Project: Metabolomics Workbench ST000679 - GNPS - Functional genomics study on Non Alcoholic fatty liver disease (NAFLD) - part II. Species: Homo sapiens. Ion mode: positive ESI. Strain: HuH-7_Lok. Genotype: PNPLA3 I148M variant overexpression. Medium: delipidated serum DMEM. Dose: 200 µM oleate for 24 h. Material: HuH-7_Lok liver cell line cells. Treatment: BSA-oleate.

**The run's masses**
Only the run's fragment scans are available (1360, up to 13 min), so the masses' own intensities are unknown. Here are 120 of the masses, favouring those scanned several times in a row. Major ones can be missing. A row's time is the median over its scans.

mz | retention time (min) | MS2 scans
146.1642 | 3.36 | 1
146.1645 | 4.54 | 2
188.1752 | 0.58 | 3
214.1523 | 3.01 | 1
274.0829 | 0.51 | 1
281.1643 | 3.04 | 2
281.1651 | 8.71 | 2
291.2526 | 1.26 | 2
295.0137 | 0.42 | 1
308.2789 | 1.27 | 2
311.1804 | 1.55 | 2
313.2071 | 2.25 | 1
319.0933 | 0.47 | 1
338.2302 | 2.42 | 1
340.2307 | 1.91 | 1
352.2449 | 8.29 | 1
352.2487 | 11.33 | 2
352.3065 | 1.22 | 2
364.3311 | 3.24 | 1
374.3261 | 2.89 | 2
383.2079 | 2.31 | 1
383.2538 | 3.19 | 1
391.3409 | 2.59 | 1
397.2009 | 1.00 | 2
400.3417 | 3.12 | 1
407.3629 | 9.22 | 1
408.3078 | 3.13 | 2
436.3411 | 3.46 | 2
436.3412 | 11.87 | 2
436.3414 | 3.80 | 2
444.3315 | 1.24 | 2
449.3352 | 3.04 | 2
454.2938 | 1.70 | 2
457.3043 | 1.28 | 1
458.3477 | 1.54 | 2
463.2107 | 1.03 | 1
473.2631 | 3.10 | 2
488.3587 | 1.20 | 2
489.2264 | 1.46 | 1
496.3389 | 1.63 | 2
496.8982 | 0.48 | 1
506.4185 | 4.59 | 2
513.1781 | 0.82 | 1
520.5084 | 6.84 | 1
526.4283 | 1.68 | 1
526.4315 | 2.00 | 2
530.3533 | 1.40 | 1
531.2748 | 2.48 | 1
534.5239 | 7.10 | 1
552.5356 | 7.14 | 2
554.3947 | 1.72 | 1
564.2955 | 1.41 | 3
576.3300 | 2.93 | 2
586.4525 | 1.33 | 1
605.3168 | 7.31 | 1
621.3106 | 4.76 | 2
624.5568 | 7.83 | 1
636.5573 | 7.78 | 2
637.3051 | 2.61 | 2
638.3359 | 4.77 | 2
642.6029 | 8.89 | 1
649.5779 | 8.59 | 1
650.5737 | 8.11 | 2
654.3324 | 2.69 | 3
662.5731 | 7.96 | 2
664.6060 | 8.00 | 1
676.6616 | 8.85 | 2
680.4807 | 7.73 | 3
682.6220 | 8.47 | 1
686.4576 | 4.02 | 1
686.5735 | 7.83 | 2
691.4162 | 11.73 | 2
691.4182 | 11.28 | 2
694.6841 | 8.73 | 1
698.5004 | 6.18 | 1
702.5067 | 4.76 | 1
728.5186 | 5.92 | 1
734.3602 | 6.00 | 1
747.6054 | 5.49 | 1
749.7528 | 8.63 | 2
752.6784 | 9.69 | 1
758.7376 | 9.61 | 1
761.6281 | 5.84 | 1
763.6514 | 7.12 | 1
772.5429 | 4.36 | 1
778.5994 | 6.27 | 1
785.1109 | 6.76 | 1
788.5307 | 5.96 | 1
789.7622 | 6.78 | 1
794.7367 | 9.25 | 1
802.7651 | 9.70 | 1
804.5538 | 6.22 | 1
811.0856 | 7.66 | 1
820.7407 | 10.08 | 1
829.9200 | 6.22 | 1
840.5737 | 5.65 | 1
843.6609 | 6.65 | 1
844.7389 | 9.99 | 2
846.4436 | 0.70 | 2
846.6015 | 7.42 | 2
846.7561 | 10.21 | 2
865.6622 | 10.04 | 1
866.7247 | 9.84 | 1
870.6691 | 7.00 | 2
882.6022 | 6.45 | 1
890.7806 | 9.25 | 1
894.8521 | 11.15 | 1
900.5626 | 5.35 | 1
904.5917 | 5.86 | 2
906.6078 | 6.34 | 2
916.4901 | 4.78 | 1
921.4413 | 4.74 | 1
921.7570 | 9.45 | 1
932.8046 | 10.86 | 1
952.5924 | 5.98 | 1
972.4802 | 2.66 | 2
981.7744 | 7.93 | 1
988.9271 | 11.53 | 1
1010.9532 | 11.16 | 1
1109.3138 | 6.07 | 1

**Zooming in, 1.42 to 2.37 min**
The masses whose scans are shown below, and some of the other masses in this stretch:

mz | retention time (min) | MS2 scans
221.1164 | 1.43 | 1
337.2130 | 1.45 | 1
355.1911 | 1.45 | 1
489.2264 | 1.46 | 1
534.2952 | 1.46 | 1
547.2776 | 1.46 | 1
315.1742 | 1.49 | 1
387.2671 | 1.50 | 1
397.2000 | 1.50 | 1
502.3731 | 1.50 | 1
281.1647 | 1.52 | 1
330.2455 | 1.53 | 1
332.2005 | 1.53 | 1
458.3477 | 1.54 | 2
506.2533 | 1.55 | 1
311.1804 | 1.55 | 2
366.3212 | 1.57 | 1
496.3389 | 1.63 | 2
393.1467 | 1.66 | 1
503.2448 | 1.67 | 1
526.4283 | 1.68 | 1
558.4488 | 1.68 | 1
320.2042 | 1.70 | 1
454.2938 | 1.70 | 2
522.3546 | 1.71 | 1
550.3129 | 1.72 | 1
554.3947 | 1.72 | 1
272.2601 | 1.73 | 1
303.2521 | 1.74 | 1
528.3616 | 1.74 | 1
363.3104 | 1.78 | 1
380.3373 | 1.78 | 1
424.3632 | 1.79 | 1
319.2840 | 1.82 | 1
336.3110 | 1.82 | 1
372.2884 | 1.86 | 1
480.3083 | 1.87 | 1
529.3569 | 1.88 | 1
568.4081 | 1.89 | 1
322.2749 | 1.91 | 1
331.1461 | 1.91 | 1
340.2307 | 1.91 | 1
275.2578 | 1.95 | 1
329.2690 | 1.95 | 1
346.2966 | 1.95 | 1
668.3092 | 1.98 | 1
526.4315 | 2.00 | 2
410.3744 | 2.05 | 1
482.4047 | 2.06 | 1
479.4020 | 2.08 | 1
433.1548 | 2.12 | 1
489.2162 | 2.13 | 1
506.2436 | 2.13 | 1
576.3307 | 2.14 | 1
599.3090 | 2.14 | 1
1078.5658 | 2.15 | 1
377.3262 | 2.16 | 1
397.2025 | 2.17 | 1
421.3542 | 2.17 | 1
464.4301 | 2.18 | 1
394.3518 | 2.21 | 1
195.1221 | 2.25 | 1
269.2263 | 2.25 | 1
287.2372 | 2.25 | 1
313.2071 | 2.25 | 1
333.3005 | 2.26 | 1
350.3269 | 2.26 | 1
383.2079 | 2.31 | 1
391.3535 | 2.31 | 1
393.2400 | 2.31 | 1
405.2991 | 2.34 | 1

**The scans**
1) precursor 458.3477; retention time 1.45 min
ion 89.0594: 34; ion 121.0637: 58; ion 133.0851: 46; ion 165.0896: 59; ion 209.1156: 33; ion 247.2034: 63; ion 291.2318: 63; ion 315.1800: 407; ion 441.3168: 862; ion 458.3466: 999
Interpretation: Ion formula probably C25H48NO6+. This spectrum alone may not be enough to confirm it.

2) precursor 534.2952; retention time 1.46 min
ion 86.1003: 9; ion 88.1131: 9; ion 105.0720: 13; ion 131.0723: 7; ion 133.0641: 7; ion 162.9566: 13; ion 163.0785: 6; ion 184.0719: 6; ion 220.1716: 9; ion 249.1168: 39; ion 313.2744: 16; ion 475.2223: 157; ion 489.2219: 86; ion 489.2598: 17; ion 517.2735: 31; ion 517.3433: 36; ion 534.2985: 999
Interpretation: Losses from the precursor: C3H9N to 475.2223. Ion formula probably C24H50KNO7P+. This scan alone may not settle the call.

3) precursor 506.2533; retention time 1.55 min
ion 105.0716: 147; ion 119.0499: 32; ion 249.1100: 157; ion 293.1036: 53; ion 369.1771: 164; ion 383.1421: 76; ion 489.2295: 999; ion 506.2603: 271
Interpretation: No confident formula. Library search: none.

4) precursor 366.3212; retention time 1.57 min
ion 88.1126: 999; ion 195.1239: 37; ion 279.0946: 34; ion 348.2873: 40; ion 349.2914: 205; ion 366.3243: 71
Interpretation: Ion formula probably C19H44NO5+.

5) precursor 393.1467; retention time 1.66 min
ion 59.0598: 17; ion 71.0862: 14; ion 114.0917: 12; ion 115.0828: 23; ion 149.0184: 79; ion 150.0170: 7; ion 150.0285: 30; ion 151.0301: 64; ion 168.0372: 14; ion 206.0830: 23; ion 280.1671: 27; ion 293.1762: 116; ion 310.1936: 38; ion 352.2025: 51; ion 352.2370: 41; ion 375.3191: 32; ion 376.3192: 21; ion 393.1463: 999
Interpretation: Low-mass fragments fit 114.0917 C6H12NO+, 71.0862 C5H11+, 59.0598 C2H7N2+. No confident formula. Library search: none.

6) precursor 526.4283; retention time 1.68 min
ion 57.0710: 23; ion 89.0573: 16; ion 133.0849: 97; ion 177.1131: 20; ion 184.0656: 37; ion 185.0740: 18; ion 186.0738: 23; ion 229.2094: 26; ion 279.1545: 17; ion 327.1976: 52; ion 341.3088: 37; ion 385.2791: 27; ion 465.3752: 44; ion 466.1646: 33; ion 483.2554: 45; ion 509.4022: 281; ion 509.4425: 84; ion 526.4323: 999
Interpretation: Losses from the precursor: NH3 to 509.4022. Ion formula probably C27H60NO8+. This scan alone may not settle the call.

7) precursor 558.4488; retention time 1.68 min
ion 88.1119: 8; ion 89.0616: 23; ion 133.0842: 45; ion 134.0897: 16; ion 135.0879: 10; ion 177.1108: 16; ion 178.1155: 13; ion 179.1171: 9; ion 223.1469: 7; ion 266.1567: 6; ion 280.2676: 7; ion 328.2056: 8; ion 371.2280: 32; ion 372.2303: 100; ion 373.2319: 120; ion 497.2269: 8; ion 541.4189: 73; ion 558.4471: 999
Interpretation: Ion formula probably C28H62NO9+. The selected precursor is its M+2 isotope peak.

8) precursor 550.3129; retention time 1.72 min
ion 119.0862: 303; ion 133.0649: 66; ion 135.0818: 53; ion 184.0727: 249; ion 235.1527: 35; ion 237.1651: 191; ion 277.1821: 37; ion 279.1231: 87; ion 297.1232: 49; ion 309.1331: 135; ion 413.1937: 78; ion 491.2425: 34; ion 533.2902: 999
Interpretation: Low-mass fragments fit 119.0862 C9H11+. No confident formula. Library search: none.

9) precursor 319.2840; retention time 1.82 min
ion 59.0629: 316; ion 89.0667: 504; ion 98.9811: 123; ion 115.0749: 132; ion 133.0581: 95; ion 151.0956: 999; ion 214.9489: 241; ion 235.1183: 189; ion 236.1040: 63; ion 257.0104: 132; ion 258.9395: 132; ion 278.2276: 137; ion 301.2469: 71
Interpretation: The ion is C18H39O4+. Another ion of the same compound would help confirm this.

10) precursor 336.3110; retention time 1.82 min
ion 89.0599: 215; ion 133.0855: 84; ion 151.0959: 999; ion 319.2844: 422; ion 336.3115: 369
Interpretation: Losses from the precursor: NH3 to 319.2844. Fragments: 319.2844 C18H39O4+, 151.0959 C6H15O4+. [M+NH4]+ of C18H38O4; probably Triethylene Glycol Monododecyl Ether, CCCCCCCCCCCCOCCOCCOCCO or a near isomer. Class: Organooxygen compounds.

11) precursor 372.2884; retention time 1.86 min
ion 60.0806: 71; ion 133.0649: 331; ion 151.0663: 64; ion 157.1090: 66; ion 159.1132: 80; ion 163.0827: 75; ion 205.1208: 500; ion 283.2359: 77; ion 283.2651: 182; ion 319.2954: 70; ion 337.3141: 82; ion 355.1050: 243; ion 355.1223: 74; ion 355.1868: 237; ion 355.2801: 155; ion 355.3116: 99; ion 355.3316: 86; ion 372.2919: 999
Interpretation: Low-mass fragments fit 60.0806 C3H10N+. No confident formula. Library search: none.

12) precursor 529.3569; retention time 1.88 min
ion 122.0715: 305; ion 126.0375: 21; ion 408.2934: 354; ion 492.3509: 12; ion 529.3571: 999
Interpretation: Assigned ions: 408.2934 C24H42NO2S+, 126.0375 C6H8NS+, 122.0715 C6H8N3+. Ion C30H49N4O2S+, likely [M]+ of C30H49N4O2S; structure open. Class: Diazines.
Ranked candidates for C30H49N4O2S [M]+:
CCCCCCCCC=CCCCCCCCC(=O)OCCc1sc[n+](Cc2cnc(C)nc2N)c1C (in silico) 14%
other 86%

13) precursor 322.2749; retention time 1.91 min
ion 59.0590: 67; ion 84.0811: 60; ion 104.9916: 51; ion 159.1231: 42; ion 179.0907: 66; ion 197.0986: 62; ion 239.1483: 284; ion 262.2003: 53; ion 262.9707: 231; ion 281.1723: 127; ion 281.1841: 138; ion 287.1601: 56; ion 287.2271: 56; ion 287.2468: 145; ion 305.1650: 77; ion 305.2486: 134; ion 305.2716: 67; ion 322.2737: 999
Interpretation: Losses from the precursor: NH3 to 305.2486. Ion formula probably C20H36NO2+.

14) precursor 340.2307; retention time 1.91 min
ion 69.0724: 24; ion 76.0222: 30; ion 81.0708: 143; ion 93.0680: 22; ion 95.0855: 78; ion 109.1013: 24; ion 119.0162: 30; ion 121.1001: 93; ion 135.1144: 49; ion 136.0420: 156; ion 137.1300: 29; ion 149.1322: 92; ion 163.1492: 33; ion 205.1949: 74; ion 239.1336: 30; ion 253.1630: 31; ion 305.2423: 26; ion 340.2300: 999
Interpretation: Fragments: 136.0420 C4H10NO2S+, 81.0708 C6H9+. [M+H]+ of C19H33NO2S, probably S-[(2E,6E)-farnesyl]-cysteine methyl ester, COC(=O)C(N)CSCC=C(C)CCC=C(C)CCC=C(C)C. Class: Prenol lipids.
Ranked candidates for C19H33NO2S [M+H]+:
S-[(2E,6E)-farnesyl]-cysteine methyl ester, COC(=O)C(N)CSCC=C(C)CCC=C(C)CCC=C(C)C 74%
other 26%

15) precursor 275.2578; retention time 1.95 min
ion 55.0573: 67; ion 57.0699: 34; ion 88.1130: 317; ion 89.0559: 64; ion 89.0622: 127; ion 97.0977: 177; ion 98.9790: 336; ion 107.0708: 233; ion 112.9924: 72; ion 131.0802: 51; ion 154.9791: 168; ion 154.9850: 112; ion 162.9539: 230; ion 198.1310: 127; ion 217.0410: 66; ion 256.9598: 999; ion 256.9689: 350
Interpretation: Ion formula probably C16H35O3+. This spectrum alone may not be enough to confirm it.

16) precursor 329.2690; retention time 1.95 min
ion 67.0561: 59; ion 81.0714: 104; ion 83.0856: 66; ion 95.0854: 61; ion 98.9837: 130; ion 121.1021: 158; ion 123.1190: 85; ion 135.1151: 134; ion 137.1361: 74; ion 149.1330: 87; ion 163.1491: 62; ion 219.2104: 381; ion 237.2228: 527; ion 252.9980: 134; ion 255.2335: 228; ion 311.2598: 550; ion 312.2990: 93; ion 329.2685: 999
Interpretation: Ion formula probably C19H37O4+. This scan alone may not settle the call.

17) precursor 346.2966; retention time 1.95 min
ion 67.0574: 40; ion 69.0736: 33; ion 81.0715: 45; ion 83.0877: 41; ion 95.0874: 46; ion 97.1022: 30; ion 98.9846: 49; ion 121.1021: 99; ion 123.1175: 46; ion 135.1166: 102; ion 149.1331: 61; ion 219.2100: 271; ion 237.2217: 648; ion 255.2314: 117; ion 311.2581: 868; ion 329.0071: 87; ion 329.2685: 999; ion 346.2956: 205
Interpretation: Losses from the precursor: NH3 to 329.2685, H2O + NH3 to 311.2581, C3H9NO2 to 255.2314. Ion C19H40NO4+, likely [M+NH4]+ of C19H36O4; structure open. Class: Glycerolipids.

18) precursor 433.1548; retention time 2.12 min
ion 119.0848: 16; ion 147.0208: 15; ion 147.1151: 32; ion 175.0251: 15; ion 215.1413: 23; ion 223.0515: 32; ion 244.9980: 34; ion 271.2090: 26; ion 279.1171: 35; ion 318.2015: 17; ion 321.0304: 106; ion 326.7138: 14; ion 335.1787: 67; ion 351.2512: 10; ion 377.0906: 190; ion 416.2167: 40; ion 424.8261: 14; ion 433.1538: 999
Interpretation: Losses from the precursor: C4H8 to 377.0906, H3PO4 to 335.1787. Low-mass fragments fit 119.0848 C9H11+. No confident formula. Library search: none.

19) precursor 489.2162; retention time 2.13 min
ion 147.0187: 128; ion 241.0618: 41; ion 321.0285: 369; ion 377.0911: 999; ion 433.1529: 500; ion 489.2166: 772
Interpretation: Losses from the precursor: C4H8 to 433.1529. Ion formula probably C23H39O7P2+. Another ion of the same compound would help confirm this.

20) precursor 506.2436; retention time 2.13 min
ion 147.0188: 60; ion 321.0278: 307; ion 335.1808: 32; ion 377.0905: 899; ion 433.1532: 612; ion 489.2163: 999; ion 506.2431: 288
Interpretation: Losses from the precursor: NH3 to 489.2163. Assigned product ions: 489.2163 C23H39O7P2+, 433.1532 C19H31O7P2+, 377.0905 C15H23O7P2+, 321.0278 C11H15O7P2+. Ion C23H42NO7P2+, likely [M+NH4]+ of C23H38O7P2; structure open.
Ranked candidates for C23H38O7P2 [M+NH4]+:
CC(C)(C)c1cc(C(C)(C)C)c(OP2OCC3(CO2)COP(=O)(O)OC3)c(C(C)(C)C)c1 (in silico) 18%
other 82%

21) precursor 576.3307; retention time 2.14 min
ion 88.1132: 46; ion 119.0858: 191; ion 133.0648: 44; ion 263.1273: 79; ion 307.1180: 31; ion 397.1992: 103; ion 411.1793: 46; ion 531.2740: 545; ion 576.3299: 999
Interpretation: Losses from the precursor: C2H7N to 531.2740. Low-mass fragments fit 119.0858 C9H11+. Candidate ion formulas, none certain: C28H51NO9P+ 0.31; C35H46NO6+ 0.18. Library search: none.

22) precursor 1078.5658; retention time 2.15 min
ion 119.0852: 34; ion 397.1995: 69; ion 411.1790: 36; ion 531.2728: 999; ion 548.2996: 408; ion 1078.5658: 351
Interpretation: Ion formula probably C66H80NO12+. Another ion of the same compound would help confirm this. Much of the strong signal is not assigned to this ion.

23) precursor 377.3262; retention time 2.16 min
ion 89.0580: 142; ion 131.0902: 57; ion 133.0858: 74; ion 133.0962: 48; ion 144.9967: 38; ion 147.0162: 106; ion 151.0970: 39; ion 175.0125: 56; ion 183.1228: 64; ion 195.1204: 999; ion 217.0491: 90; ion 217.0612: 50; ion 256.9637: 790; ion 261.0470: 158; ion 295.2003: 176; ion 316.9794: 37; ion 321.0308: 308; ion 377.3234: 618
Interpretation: Ion formula probably C21H45O5+. This scan alone may not settle the call.

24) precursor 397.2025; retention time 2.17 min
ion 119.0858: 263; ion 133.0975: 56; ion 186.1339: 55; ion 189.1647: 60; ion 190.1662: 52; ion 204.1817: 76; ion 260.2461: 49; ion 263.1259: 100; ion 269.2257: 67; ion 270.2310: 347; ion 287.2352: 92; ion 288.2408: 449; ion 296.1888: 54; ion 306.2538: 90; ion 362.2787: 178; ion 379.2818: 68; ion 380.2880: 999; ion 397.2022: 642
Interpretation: Ion formula probably C24H29O5+. This scan alone may not settle the call. Much of the strong signal is not assigned to this ion.

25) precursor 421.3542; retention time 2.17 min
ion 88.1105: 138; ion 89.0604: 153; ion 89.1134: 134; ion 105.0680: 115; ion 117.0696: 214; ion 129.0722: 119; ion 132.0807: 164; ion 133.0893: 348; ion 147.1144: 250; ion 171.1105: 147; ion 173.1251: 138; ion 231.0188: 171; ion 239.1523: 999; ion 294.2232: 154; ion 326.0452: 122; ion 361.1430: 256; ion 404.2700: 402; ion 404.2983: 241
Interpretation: Low-mass fragments fit 132.0807 C9H10N+, 117.0696 C9H9+, 89.0604 C4H9O2+. Possible markers: 89.0604 (polyethylene glycol unit). No confident formula. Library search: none.

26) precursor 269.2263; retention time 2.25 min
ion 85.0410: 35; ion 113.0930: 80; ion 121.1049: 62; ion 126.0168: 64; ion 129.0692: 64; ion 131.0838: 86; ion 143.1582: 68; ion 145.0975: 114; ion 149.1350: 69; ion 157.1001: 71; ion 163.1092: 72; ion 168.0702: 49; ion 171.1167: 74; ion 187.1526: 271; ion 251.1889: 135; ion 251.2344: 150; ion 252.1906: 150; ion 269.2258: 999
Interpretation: Ion formula probably C20H29+. This spectrum alone may not be enough to confirm it.

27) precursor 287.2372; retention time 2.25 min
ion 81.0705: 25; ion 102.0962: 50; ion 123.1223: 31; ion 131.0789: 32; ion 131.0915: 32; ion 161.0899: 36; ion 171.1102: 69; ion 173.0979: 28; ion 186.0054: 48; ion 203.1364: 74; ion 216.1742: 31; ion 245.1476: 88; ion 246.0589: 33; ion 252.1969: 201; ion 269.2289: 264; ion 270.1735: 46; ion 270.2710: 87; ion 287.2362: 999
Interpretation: Ion formula probably C20H31O+. This scan alone may not settle the call.

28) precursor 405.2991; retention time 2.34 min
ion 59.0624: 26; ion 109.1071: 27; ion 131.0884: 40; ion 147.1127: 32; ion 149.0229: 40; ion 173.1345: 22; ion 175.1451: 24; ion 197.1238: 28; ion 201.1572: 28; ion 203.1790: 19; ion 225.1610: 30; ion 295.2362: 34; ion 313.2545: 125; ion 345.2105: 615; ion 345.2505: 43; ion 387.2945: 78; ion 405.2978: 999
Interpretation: Ion formula probably C25H41O4+.

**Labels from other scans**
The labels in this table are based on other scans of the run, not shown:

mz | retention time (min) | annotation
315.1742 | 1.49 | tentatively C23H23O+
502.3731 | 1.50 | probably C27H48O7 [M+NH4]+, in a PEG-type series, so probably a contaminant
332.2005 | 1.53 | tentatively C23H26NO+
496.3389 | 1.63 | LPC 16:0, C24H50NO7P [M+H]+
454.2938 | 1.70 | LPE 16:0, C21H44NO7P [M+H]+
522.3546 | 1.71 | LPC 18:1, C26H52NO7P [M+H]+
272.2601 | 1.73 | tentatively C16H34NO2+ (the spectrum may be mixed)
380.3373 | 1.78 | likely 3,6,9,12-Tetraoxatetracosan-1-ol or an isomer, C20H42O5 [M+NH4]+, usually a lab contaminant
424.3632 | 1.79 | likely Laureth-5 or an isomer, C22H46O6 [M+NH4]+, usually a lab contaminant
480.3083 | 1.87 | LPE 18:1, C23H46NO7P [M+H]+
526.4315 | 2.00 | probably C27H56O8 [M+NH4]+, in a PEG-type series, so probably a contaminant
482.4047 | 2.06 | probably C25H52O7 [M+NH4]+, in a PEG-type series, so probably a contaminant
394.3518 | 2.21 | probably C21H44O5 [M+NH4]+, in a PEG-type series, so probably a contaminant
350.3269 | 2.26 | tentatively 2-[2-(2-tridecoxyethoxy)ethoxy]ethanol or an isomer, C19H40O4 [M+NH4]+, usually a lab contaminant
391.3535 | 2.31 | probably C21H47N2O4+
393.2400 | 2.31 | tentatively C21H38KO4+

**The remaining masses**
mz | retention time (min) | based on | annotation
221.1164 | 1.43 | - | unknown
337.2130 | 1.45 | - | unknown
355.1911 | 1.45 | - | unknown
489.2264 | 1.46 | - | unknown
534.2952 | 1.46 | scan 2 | tentatively C24H50KNO7P+
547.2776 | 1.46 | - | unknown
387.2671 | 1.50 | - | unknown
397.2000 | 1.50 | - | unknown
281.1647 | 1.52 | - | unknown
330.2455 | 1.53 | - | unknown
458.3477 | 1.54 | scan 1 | tentatively C25H48NO6+, in a PEG-type series, so probably a contaminant
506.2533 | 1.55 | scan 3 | unknown
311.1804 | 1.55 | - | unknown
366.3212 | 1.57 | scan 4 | tentatively C19H44NO5+
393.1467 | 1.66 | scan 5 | unknown
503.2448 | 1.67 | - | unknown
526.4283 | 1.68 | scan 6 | tentatively C27H60NO8+, in a PEG-type series, so probably a contaminant
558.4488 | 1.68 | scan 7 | perhaps an isotope peak of C28H62NO9+
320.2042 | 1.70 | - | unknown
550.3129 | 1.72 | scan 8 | unknown
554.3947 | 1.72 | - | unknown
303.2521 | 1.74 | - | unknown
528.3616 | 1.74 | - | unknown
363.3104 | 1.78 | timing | probably [M+H]+ of the molecule that gives 380.3373 (likely 3,6,9,12-Tetraoxatetracosan-1-ol or an isomer), usually a lab contaminant
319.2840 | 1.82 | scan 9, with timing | probably [M+H]+ of the molecule that gives 336.3110 (likely Triethylene Glycol Monododecyl Ether or an isomer), usually a lab contaminant
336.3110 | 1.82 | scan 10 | likely Triethylene Glycol Monododecyl Ether or an isomer, C18H38O4 [M+NH4]+, usually a lab contaminant
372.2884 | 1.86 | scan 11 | unknown
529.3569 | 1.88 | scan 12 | probably C30H49N4O2S [M]+
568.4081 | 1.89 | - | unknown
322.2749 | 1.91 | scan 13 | tentatively C20H36NO2+
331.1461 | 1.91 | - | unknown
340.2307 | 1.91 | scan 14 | likely S-[(2E,6E)-farnesyl]-cysteine methyl ester, C19H33NO2S [M+H]+
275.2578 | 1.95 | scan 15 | tentatively C16H35O3+
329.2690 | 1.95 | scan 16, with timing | probably [M+H]+ of the molecule that gives 346.2966 (C19H36O4)
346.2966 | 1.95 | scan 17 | probably C19H36O4 [M+NH4]+
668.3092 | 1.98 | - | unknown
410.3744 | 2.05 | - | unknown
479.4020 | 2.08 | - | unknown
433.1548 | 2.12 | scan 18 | unknown
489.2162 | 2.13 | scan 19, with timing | probably [M+H]+ of the molecule that gives 506.2436 (C23H38O7P2)
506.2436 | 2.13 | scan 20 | probably C23H38O7P2 [M+NH4]+
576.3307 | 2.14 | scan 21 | unknown
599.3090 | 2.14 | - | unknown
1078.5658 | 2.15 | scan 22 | tentatively C66H80NO12+ (the spectrum may be mixed)
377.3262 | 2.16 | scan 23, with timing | probably [M+H]+ of the molecule that gives 394.3518 (C21H44O5), in a PEG-type series, so probably a contaminant
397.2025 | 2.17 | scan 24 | tentatively C24H29O5+ (the spectrum may be mixed)
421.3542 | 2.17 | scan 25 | unknown
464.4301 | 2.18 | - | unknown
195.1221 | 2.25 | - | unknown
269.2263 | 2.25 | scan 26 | tentatively C20H29+
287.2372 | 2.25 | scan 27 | tentatively C20H31O+
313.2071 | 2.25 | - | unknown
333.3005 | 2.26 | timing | probably [M+H]+ of the molecule that gives 350.3269 (tentatively 2-[2-(2-tridecoxyethoxy)ethoxy]ethanol or an isomer), usually a lab contaminant
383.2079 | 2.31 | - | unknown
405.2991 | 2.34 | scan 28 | tentatively C25H41O4+

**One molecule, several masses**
- At 1.78 min, 2 masses probably come from one molecule, likely 3,6,9,12-Tetraoxatetracosan-1-ol or an isomer (C20H42O5), usually a lab contaminant: 380.3373 [M+NH4]+ and 363.3104 [M+H]+.
- At 1.82 min, 2 masses probably come from one molecule, likely Triethylene Glycol Monododecyl Ether or an isomer (C18H38O4), usually a lab contaminant: 336.3110 [M+NH4]+ and 319.2840 [M+H]+.
- At 1.95 min, 2 masses probably come from one molecule, C19H36O4: 346.2966 [M+NH4]+ and 329.2690 [M+H]+.
- At 2.13 min, 2 masses probably come from one molecule, C23H38O7P2: 506.2436 [M+NH4]+ and 489.2162 [M+H]+.
- At 2.21 min, 2 masses probably come from one molecule, C21H44O5, in a PEG-type series, so probably a contaminant: 394.3518 [M+NH4]+ and 377.3262 [M+H]+.
- At 2.26 min, 2 masses probably come from one molecule, tentatively 2-[2-(2-tridecoxyethoxy)ethoxy]ethanol or an isomer (C19H40O4), usually a lab contaminant: 350.3269 [M+NH4]+ and 333.3005 [M+H]+.